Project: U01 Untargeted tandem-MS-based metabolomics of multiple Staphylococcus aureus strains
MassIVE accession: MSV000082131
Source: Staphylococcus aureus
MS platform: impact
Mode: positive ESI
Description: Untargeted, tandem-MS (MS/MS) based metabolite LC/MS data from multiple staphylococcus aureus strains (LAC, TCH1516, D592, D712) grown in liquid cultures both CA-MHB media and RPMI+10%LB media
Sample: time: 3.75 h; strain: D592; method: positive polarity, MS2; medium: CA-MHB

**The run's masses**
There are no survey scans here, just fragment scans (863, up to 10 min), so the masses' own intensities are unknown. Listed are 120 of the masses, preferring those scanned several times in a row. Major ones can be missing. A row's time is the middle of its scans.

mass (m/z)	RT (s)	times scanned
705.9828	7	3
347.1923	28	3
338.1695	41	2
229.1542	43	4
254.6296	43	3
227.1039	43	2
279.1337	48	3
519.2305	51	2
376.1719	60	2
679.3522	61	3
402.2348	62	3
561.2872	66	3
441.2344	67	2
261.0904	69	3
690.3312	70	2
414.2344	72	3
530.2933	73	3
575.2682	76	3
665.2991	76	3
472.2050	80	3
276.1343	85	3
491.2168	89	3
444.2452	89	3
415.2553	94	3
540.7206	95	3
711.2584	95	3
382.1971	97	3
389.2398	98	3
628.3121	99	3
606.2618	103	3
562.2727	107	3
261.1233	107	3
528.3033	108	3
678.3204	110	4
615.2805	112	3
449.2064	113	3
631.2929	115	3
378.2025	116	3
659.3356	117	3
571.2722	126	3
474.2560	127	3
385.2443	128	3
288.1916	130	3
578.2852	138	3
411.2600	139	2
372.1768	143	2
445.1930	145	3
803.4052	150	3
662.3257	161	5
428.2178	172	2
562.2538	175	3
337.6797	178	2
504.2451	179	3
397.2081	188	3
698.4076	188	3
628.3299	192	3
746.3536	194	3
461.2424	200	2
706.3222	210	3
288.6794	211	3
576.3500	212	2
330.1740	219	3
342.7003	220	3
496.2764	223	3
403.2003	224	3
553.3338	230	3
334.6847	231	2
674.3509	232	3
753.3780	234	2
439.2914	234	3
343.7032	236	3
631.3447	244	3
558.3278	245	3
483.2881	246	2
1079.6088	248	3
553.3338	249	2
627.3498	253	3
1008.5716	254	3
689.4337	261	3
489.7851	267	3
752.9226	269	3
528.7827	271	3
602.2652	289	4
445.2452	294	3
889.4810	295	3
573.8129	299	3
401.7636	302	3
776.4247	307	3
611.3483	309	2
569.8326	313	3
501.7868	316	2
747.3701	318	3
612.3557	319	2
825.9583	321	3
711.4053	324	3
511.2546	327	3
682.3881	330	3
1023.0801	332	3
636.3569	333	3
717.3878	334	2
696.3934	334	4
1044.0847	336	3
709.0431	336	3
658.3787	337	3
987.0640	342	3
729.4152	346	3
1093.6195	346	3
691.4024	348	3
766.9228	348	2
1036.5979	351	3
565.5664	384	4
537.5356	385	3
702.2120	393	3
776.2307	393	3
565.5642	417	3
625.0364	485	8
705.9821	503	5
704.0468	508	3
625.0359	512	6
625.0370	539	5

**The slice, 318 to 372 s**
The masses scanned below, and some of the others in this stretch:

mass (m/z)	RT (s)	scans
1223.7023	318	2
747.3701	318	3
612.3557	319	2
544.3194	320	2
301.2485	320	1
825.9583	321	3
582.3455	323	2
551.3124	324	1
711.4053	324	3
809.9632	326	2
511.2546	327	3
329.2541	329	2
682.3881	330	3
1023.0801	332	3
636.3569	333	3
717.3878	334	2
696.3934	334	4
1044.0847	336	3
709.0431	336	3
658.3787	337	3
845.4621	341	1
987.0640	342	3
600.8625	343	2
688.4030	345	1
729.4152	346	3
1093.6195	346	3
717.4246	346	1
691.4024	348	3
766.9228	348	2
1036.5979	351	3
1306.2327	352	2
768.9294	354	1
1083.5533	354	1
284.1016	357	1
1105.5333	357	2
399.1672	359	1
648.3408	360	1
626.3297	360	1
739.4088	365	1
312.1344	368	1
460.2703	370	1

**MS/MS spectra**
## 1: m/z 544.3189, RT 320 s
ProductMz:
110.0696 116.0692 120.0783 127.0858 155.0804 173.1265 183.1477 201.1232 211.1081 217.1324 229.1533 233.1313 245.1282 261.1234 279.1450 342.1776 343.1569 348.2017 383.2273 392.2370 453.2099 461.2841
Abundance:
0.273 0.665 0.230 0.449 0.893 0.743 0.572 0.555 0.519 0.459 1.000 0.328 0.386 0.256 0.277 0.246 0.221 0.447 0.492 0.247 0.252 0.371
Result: Small ions: 116.0692 C5H10NO2+.

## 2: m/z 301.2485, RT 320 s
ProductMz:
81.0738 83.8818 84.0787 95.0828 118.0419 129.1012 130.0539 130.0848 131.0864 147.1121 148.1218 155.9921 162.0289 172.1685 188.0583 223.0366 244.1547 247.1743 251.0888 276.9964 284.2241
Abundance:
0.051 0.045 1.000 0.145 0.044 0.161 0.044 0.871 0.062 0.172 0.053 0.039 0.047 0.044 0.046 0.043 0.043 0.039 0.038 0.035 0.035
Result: The ion is C16H33N2O3+. Likely class: Carboxylic acids and derivatives. This scan alone may not settle the call.
Peak assignments:
  m/z 129.1012 C6H13N2O+
  m/z 130.0848 C6H12NO2+
  m/z 147.1121 C6H15N2O2+
  m/z 172.1685 C10H22NO+

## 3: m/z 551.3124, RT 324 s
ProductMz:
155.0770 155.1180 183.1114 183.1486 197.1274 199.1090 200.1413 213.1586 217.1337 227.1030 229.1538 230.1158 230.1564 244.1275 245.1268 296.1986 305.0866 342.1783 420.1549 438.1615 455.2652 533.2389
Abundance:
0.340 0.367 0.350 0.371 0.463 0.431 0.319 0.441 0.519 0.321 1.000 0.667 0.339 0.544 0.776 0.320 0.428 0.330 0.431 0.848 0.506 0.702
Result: Small ions: 155.1180 C8H15N2O+.

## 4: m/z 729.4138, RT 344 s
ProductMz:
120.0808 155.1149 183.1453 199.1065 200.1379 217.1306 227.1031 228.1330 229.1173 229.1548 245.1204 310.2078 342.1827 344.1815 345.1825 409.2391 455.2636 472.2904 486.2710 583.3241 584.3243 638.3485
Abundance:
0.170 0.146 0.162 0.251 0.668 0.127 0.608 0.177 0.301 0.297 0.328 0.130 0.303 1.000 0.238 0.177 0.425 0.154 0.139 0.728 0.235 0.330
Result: Neutral losses: C3H9NO2 to 638.3485. Small ions: 120.0808 C8H10N+. Often a marker: 120.0808 (phenylalanine immonium); isomers are possible.

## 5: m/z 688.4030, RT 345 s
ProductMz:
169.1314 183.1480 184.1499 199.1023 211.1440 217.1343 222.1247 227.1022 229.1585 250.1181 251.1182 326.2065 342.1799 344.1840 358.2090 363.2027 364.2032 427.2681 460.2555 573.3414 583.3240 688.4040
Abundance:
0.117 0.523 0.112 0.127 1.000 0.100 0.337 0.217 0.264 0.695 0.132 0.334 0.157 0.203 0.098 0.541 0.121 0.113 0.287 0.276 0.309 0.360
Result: Tentative composition C34H54N7O8+.
Peak assignments:
  m/z 183.1480 C10H19N2O+
  m/z 199.1023 C4H15N4O5+
  m/z 211.1440 C11H19N2O2+
  m/z 217.1343 C13H17N2O+
  m/z 229.1585 C16H21O+
  m/z 250.1181 C12H16N3O3+
  m/z 251.1182 C16H15N2O+
  m/z 342.1799 C19H24N3O3+
  m/z 460.2555 C23H34N5O5+
  m/z 688.4040 precursor

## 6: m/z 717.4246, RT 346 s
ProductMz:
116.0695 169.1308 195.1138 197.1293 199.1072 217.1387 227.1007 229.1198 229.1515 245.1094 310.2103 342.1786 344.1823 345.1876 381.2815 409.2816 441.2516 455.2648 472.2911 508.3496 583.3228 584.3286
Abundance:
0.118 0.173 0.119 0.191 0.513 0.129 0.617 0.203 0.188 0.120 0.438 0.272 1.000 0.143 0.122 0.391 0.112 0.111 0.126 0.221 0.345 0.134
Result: Small ions: 116.0695 C5H10NO2+.

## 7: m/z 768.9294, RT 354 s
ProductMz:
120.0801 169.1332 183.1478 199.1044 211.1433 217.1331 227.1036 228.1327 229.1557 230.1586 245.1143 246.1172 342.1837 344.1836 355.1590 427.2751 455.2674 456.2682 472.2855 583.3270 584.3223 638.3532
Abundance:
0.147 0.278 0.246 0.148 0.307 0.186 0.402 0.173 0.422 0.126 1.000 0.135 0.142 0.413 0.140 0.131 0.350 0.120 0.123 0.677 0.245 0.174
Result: Small ions: 120.0801 C8H10N+.

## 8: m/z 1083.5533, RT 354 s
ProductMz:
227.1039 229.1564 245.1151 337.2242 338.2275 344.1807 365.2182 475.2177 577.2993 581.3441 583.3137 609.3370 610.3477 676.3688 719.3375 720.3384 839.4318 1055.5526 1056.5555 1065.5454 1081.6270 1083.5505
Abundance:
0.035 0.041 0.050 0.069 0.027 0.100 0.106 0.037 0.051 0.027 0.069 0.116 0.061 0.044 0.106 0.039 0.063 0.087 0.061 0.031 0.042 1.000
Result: Neutral losses: H2O to 1065.5454, CO to 1055.5526.

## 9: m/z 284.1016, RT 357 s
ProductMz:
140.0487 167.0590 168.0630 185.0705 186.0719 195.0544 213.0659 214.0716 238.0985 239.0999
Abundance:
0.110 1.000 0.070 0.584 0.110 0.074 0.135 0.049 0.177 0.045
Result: Tentatively 2-(9H-pyrido[3,4-b]indole-3-carbonylamino)propanoic acid, CC(NC(=O)c1cc2c(cn1)[nH]c1ccccc12)C(=O)O (C15H13N3O3, [M+H]+). Likely class: Indoles and derivatives.
Peak assignments:
  m/z 140.0487 C10H6N+
  m/z 167.0590 C11H7N2+
  m/z 185.0705 C11H9N2O+ loss of C4H5NO2
  m/z 195.0544 C12H7N2O+ loss of C3H7NO2
  m/z 213.0659 C12H9N2O2+ loss of C3H5NO
Ranked candidates for C15H13N3O3 [M+H]+:
  2-(9H-pyrido[3,4-b]indole-3-carbonylamino)propanoic acid, CC(NC(=O)c1cc2c(cn1)[nH]c1ccccc12)C(=O)O 0.51
  CC(NC(=O)c1nccc2c1[nH]c1ccccc12)C(=O)O (in silico) 0.08
  other 0.41

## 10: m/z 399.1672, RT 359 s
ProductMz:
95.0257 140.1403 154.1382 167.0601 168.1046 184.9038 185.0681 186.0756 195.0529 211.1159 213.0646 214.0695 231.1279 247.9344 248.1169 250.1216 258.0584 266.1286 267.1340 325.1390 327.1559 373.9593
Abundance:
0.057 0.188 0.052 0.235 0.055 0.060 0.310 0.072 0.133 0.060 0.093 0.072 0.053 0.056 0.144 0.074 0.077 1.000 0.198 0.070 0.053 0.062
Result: Ion C20H23N4O5+, likely [M+H]+ of C20H22N4O5; structure open. This scan alone may not settle the call.
Peak assignments:
  m/z 167.0601 C11H7N2+
  m/z 186.0756 C8H12NO4+
  m/z 195.0529 C12H7N2O+
  m/z 213.0646 C12H9N2O2+
  m/z 214.0695 C9H12NO5+
  m/z 248.1169 C16H14N3+
  m/z 250.1216 C17H16NO+
  m/z 266.1286 C16H16N3O+
Ranked candidates for C20H22N4O5 [M+H]+:
  CC(C)C(NC(=O)c1cc2c(cn1)[nH]c1ccccc12)C(=O)NC(CO)C(=O)O (in silico) 0.18
  other 0.82

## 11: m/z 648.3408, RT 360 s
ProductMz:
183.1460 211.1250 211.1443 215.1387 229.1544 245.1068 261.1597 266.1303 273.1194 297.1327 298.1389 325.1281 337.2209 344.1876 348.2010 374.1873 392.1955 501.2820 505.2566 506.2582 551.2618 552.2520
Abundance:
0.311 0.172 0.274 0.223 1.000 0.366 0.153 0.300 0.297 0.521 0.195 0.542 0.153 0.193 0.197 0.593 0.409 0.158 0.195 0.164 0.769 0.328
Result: No annotation.

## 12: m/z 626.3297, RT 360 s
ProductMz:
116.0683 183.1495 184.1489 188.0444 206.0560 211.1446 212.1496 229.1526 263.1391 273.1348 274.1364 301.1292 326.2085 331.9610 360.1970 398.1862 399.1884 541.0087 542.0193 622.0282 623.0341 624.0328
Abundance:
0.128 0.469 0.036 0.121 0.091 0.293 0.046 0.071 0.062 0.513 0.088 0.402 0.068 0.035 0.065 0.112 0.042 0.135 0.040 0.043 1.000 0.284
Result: Ion C31H44N7O7+, likely [M+H]+ of C31H43N7O7; structure open.
Peak assignments:
  m/z 183.1495 C10H19N2O+
  m/z 188.0444 C9H6N3O2+
  m/z 206.0560 C9H8N3O3+
  m/z 211.1446 C11H19N2O2+
  m/z 229.1526 C11H21N2O3+
  m/z 263.1391 C14H19N2O3+

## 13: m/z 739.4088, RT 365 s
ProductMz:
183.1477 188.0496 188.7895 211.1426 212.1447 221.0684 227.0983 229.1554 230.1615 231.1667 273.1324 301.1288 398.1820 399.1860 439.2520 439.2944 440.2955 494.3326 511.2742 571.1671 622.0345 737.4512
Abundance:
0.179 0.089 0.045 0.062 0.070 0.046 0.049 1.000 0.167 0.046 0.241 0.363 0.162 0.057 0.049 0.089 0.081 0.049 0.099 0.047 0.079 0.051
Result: Ion C37H55N8O8+, likely [M+H]+ of C37H54N8O8; structure open.
Peak assignments:
  m/z 183.1477 C10H19N2O+
  m/z 211.1426 C11H19N2O2+
  m/z 229.1554 C11H21N2O3+

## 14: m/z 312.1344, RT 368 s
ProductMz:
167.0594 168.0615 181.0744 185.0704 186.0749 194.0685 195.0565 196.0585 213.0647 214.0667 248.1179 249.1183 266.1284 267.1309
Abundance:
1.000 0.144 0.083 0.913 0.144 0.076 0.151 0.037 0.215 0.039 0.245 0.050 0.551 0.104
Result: Tentatively CC(C)C(NC(=O)c1cc2c(cn1)[nH]c1ccccc12)C(=O)O (C17H17N3O3, [M+H]+).
Peak assignments:
  m/z 167.0594 C11H7N2+
  m/z 181.0744 C12H9N2+
  m/z 185.0704 C11H9N2O+
  m/z 213.0647 C12H9N2O2+ loss of C5H9NO
  m/z 248.1179 C16H14N3+ loss of CH2O2 + H2O
  m/z 266.1284 C16H16N3O+ loss of CH2O2
Ranked candidates for C17H17N3O3 [M+H]+:
  CC(C)C(NC(=O)c1cc2c(cn1)[nH]c1ccccc12)C(=O)O 0.58
  CC(C)C(NC(=O)c1nccc2c1[nH]c1ccccc12)C(=O)O (in silico) 0.05
  other 0.37

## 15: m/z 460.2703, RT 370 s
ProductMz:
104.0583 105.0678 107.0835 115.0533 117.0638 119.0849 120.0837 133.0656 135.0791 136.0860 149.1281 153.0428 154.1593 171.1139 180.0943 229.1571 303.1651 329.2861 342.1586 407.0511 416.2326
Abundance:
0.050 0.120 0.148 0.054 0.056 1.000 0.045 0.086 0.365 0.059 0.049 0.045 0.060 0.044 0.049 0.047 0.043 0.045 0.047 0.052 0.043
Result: The ion is C26H38NO6+. This scan alone may not settle the call.
Peak assignments:
  m/z 115.0533 C9H7+
  m/z 119.0849 C9H11+
  m/z 135.0791 C9H11O+
  m/z 154.1593 C10H20N+
  m/z 229.1571 C16H21O+

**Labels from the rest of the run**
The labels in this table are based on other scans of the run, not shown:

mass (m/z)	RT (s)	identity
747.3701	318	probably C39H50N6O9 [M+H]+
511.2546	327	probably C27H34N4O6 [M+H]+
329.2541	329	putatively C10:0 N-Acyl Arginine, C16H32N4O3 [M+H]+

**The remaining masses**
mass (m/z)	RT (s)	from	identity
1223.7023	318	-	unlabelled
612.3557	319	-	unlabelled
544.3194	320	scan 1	unlabelled
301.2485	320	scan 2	probably C16H33N2O3+
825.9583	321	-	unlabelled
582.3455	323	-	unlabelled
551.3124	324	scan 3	unlabelled
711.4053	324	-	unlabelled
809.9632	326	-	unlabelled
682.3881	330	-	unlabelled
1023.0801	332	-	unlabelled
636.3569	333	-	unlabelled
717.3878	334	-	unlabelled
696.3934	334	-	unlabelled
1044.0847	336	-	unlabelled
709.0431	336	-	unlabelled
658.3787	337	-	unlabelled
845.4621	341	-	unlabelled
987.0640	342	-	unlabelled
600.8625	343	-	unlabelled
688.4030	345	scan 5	tentatively C34H54N7O8+
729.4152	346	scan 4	unlabelled
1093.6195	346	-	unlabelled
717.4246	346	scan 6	unlabelled
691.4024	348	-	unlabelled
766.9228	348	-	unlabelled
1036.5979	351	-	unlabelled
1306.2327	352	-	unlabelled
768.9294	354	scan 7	unlabelled
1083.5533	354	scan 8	unlabelled
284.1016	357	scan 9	tentatively 2-(9H-pyrido[3,4-b]indole-3-carbonylamino)propanoic acid, C15H13N3O3 [M+H]+
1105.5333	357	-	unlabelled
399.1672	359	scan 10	probably C20H22N4O5 [M+H]+
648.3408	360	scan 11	unlabelled
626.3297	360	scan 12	probably C31H43N7O7 [M+H]+
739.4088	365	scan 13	probably C37H54N8O8 [M+H]+
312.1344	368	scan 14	tentatively CC(C)C(NC(=O)c1cc2c(cn1)[nH]c1ccccc12)C(=O)O, C17H17N3O3 [M+H]+
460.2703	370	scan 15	probably C26H38NO6+